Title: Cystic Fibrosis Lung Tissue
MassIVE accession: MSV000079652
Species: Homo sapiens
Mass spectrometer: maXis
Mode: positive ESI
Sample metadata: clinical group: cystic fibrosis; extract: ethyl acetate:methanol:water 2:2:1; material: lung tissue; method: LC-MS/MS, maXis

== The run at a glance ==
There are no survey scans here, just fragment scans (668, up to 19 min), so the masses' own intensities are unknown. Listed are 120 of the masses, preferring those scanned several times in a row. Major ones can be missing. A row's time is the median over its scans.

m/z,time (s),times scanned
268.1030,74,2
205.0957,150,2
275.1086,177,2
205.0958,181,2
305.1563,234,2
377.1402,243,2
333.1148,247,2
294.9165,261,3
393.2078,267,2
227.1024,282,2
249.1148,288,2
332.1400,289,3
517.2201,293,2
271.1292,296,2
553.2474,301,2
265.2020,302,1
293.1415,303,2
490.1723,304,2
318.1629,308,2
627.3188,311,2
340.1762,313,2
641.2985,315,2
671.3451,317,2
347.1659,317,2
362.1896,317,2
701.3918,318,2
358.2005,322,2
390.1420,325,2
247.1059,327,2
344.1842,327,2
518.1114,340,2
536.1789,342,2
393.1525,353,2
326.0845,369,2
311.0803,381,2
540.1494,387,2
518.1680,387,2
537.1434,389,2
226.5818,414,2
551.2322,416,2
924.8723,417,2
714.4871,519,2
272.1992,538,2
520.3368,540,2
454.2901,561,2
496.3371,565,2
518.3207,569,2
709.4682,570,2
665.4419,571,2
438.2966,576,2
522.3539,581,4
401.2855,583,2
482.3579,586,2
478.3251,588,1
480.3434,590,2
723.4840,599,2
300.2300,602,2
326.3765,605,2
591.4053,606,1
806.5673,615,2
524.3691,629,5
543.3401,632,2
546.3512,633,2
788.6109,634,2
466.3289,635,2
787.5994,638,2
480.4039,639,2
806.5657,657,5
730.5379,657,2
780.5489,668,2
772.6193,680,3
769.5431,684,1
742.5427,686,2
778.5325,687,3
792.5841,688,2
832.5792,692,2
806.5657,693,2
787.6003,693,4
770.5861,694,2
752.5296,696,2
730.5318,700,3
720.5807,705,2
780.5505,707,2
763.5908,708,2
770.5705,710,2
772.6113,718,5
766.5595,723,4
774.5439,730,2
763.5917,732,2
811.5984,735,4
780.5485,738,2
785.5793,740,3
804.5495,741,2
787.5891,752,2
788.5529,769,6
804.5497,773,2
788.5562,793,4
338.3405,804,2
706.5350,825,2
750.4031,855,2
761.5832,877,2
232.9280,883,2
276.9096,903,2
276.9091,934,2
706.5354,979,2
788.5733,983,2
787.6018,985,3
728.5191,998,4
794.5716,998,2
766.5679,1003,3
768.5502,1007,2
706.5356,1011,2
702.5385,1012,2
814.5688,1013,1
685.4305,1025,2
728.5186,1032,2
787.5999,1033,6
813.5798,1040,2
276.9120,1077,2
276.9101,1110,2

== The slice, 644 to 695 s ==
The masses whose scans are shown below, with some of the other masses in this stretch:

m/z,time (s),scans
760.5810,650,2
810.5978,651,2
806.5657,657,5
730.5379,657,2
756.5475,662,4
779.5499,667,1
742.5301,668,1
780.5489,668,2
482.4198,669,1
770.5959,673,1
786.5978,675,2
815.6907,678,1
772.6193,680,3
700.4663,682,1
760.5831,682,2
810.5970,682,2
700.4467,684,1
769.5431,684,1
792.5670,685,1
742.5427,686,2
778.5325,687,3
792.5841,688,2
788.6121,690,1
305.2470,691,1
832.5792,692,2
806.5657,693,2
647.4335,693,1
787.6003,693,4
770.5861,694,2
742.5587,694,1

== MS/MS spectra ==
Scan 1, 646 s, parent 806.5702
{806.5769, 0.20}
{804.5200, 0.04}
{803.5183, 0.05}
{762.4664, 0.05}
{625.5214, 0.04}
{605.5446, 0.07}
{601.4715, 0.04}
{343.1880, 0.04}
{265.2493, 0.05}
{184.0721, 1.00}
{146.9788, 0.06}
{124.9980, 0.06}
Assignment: C46H81NO8P+; most likely C46H80NO8P as [M+H]+. No structure assigned. Likely class: Glycerophospholipids.
Peak assignments: 806.5769: C46H81NO8P+ (precursor) | 601.4715: C38H66O3P+

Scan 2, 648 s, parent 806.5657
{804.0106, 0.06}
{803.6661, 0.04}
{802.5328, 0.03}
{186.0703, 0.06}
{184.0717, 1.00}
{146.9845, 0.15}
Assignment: Likely the lipid PC 38:6 (C46H80NO8P, [M+H]+).
Peak assignments: 146.9845: C4H4O4P+

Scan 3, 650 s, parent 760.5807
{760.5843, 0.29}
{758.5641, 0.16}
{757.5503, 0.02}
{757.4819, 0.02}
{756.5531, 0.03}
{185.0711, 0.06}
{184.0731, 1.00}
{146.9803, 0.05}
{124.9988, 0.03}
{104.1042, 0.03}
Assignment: C42H83NO8P+; most likely C42H82NO8P as [M+H]+. No structure assigned.

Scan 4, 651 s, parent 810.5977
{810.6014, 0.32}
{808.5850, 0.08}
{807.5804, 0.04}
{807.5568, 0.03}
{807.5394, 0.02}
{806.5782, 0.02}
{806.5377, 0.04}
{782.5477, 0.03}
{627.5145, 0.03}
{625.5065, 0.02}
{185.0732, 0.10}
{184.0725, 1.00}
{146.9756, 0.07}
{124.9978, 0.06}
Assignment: phosphatidylcholine; PC 38:4; C46H84NO8P; [M+H]+.

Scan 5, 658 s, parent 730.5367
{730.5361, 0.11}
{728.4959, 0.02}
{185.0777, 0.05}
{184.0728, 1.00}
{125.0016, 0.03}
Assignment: Level 3: PC 32:2 | C40H76NO8P | [M+H]+. Sum composition; the individual chains are not resolved.

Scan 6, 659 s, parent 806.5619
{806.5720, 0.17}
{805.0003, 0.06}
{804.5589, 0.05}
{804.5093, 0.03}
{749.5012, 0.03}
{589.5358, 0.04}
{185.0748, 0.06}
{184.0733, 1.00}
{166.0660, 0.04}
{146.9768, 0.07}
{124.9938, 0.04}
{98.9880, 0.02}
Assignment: C46H81NO8P+; most likely C46H80NO8P as [M+H]+. No structure assigned. Likely class: Glycerophospholipids.

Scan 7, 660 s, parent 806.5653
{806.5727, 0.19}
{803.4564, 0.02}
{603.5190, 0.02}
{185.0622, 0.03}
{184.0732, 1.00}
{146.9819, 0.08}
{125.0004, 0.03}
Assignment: C46H81NO8P+; most likely C46H80NO8P as [M+H]+. No structure assigned.

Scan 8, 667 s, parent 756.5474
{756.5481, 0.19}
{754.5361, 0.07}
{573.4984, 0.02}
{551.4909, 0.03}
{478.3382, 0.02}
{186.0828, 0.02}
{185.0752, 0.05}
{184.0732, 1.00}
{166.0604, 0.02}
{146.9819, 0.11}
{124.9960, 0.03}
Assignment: C42H79NO8P+; most likely C42H78NO8P as [M+H]+. No structure assigned.

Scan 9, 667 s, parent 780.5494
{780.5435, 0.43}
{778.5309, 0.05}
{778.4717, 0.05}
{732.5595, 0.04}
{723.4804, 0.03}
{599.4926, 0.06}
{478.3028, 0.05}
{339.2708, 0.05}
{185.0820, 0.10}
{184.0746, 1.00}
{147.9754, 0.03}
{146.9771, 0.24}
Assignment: [M+H]+ of PC 36:5, C44H78NO8P.

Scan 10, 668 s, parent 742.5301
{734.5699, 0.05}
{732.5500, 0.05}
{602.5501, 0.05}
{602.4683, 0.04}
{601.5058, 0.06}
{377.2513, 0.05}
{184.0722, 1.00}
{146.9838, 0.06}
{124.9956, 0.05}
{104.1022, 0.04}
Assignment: Composition C41H77NO8P+; not identified further. Likely class: Glycerophospholipids.
Peak assignments: 602.5501: C39H72NO3+ | 146.9838: C4H4O4P+

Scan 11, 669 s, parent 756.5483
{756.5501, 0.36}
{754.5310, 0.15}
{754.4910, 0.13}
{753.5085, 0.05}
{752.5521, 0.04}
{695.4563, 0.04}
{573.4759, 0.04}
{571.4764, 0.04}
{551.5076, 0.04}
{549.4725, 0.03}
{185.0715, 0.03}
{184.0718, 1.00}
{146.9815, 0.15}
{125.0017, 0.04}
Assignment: C42H79NO8P+; most likely C42H78NO8P as [M+H]+. No structure assigned.

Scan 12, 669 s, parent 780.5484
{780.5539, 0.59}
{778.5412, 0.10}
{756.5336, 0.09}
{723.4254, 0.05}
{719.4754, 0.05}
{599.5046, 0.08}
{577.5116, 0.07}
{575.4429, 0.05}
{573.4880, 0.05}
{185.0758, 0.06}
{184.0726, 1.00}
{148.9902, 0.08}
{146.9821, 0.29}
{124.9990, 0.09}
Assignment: Likely the lipid PC 36:5 (C44H78NO8P, [M+H]+).
Peak assignments: 780.5539: C44H79NO8P+ (precursor) | 575.4429: C32H64O6P+ | 573.4880: C37H65O4+ | 124.9990: C2H6O4P+

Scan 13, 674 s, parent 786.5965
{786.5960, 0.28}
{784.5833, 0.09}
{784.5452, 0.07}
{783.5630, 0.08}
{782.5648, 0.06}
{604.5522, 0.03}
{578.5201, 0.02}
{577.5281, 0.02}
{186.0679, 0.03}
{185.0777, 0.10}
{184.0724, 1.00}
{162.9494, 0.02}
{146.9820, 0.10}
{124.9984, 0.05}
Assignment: Composition C44H85NO8P+; not identified further.
Peak assignments: 786.5960: C44H85NO8P+ (precursor) | 124.9984: C2H6O4P+

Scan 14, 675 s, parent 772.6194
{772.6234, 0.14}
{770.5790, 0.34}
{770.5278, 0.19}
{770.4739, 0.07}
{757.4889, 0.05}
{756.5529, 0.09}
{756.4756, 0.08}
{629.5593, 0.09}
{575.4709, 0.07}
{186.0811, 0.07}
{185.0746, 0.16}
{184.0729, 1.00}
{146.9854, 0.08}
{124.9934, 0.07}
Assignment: [M+H]+ of PC O-36:2, C44H86NO7P.
Peak assignments: 772.6234: C44H87NO7P+ (precursor) | 629.5593: C38H78O4P+

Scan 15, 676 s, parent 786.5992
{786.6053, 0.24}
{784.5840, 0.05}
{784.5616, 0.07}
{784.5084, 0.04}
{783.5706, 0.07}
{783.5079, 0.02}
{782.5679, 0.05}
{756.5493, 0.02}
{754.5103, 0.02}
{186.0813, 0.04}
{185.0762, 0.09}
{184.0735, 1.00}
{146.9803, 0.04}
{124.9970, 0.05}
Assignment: Composition C44H85NO8P+; not identified further.

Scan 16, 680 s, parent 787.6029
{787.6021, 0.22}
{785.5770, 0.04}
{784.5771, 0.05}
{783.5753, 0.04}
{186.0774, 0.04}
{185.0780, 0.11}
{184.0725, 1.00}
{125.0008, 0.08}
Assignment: Composition C44H85NO8P+; not identified further. The selected precursor is its M+1 isotope peak.

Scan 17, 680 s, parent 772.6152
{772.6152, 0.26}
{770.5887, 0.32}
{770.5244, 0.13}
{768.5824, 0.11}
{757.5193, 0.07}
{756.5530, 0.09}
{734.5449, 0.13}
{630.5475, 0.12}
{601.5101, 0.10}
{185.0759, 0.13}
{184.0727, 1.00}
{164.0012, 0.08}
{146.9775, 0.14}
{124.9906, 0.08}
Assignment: Likely the lipid PC O-36:2 (C44H86NO7P, [M+H]+). A better scan would help confirm this.

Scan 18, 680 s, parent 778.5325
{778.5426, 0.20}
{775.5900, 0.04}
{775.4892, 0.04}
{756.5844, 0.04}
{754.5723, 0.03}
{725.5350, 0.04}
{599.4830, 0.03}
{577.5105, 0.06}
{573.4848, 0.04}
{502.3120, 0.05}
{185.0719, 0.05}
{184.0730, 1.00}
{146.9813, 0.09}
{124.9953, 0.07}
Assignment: C44H77NO8P+; most likely C44H76NO8P as [M+H]+. No structure assigned.
Peak assignments: 778.5426: C44H77NO8P+ (precursor) | 573.4848: C37H65O4+

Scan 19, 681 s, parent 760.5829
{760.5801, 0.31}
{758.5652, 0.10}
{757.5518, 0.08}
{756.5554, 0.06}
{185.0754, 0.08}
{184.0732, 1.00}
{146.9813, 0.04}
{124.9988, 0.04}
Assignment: C42H83NO8P+; most likely C42H82NO8P as [M+H]+. No structure assigned. Likely class: Glycerophospholipids.
Peak assignments: 760.5801: C42H83NO8P+ (precursor) | 124.9988: C2H6O4P+

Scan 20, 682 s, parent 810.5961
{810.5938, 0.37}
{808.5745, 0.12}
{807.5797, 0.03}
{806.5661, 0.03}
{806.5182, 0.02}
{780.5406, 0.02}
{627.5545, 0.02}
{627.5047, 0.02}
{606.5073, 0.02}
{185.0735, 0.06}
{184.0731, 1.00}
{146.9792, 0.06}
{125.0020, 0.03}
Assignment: C46H85NO8P+; most likely C46H84NO8P as [M+H]+. No structure assigned.

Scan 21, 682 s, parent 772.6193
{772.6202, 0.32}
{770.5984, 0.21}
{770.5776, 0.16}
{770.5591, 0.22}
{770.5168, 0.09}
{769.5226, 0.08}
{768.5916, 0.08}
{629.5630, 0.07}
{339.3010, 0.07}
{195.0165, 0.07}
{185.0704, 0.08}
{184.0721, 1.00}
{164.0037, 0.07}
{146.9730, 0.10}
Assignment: [M+H]+ of PC O-36:2, C44H86NO7P (rule-based lipid annotation).
Peak assignments: 772.6202: C44H87NO7P+ (precursor) | 629.5630: C38H78O4P+

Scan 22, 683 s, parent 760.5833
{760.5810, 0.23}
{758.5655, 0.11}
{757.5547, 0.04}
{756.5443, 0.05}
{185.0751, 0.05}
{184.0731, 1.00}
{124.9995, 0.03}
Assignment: Lipid: PC 34:1 (C42H82NO8P, [M+H]+).

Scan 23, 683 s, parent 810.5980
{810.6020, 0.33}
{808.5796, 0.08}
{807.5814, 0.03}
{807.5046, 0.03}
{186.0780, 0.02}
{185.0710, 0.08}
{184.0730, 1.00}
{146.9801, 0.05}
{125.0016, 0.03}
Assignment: C46H85NO8P+; most likely C46H84NO8P as [M+H]+. No structure assigned.

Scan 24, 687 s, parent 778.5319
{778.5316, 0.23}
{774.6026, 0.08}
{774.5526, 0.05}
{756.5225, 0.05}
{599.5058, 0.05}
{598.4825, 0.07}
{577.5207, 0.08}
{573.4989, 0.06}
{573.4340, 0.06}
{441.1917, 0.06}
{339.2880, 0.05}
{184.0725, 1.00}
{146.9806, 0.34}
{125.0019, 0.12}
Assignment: C44H77NO8P+; most likely C44H76NO8P as [M+H]+. No structure assigned. Likely class: Glycerophospholipids.
Peak assignments: 778.5316: C44H77NO8P+ (precursor) | 339.2880: C21H39O3+

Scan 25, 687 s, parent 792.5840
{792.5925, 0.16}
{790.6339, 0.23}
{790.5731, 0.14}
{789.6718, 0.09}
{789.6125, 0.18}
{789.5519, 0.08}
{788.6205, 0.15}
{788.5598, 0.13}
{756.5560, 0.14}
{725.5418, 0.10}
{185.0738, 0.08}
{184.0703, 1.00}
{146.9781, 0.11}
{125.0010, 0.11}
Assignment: Ion formula probably C46H83NO7P+.

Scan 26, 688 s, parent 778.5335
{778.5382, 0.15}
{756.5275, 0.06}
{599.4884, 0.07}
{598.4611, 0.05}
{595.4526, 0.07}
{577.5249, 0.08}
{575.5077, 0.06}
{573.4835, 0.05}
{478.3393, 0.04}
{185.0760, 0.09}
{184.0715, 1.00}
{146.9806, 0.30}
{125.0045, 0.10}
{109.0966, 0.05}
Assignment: Ion formula probably C44H77NO8P+.
Peak assignments: 778.5382: C44H77NO8P+ (precursor) | 573.4835: C37H65O4+

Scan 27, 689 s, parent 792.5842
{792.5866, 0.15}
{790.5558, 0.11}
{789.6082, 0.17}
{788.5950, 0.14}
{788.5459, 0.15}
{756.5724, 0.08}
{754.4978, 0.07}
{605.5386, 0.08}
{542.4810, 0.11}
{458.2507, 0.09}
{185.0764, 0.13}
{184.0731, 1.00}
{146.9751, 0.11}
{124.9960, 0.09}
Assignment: Lipid: PC O-38:6 (C46H82NO7P, [M+H]+).

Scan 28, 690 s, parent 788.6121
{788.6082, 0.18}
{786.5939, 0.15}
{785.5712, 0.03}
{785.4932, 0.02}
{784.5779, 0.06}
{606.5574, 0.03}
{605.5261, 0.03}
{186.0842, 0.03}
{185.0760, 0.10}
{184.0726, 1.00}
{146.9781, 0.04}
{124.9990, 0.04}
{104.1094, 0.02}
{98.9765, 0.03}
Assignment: C44H87NO8P+; most likely C44H86NO8P as [M+H]+. No structure assigned.
Peak assignments: 788.6082: C44H87NO8P+ (precursor) | 124.9990: C2H6O4P+

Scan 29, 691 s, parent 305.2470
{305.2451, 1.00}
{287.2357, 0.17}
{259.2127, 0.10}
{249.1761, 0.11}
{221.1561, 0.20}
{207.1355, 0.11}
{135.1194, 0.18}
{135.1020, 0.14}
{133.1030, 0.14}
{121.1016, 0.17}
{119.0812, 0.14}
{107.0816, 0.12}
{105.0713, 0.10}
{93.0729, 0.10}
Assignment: Composition C20H33O2+; not identified further.

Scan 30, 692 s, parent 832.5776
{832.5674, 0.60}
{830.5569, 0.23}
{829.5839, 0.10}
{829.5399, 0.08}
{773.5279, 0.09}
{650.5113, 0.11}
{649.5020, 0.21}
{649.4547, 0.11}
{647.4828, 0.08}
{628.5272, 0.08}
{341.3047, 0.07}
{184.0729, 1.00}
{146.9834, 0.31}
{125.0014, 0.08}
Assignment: Appears at about the same time as scan 28, and together they fit one molecule, C44H86NO8P, as [M+H]+ there and [M+2Na-H]+ here. From this scan alone: Ion formula probably C48H83NO8P+.
Peak assignments: 649.4547: C38H66O6P+ | 628.5272: C40H70NO4+ | 341.3047: C21H41O3+ | 146.9834: C4H4O4P+

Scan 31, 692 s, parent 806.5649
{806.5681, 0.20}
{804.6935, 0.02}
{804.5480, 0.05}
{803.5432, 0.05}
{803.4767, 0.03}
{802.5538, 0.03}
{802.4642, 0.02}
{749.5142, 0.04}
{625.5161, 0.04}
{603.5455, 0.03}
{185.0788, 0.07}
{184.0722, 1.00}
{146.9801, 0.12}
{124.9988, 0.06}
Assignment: C46H81NO8P+; most likely C46H80NO8P as [M+H]+. No structure assigned. Likely class: Glycerophospholipids.
Peak assignments: 806.5681: C46H81NO8P+ (precursor) | 124.9988: C2H6O4P+

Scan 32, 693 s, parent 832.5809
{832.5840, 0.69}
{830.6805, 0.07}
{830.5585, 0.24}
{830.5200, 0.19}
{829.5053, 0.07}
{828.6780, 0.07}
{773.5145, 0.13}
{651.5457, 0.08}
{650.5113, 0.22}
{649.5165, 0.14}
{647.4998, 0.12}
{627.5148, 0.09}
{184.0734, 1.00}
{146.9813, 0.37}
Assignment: Comes out with scan 28, and the two masses fit one molecule, C44H86NO8P, as [M+H]+ there and [M+2Na-H]+ here. Going by this scan only: Likely the lipid PC 40:7 (C48H82NO8P, [M+H]+).
Peak assignments: 832.5840: C48H83NO8P+ (precursor) | 773.5145: C45H74O8P+ (C3H9N lost)

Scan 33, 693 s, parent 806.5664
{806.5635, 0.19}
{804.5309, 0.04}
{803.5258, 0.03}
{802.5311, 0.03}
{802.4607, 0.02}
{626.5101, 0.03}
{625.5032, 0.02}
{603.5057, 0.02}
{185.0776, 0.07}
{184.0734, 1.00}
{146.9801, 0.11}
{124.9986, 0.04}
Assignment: C46H81NO8P+; most likely C46H80NO8P as [M+H]+. No structure assigned.

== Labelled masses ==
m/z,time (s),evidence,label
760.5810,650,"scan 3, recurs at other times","probably C42H82NO8P [M+H]+ (perhaps background, or a peak's tail)"
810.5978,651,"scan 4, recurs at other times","PC 38:4, C46H84NO8P [M+H]+ (perhaps background, or a peak's tail)"
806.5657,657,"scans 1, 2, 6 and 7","likely PC 38:6, C46H80NO8P [M+H]+"
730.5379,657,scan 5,"PC 32:2, C40H76NO8P [M+H]+"
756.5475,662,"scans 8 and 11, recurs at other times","probably C42H78NO8P [M+H]+ (perhaps background, or a peak's tail)"
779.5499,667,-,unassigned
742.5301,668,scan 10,C41H77NO8P+
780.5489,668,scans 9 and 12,"PC 36:5, C44H78NO8P [M+H]+"
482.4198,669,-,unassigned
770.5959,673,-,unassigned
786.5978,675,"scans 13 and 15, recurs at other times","C44H85NO8P+ (perhaps background, or a peak's tail)"
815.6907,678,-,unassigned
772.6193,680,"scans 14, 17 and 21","PC O-36:2, C44H86NO7P [M+H]+"
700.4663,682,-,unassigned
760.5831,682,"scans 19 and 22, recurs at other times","PC 34:1, C42H82NO8P [M+H]+ (perhaps background, or a peak's tail)"
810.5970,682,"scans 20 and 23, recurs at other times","probably C46H84NO8P [M+H]+ (perhaps background, or a peak's tail)"
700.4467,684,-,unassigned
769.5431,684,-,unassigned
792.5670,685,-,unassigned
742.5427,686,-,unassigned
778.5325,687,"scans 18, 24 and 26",probably C44H76NO8P [M+H]+
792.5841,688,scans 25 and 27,"PC O-38:6, C46H82NO7P [M+H]+"
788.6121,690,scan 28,probably C44H86NO8P [M+H]+
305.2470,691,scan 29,probably C20H33O2+
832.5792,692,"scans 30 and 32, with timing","likely PC 40:7, C48H82NO8P [M+H]+, though it may just be [M+2Na-H]+ of the molecule that gives 788.6121 (C44H86NO8P)"
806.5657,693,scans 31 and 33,probably C46H80NO8P [M+H]+
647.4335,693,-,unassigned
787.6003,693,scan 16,perhaps an isotope peak of C44H85NO8P+
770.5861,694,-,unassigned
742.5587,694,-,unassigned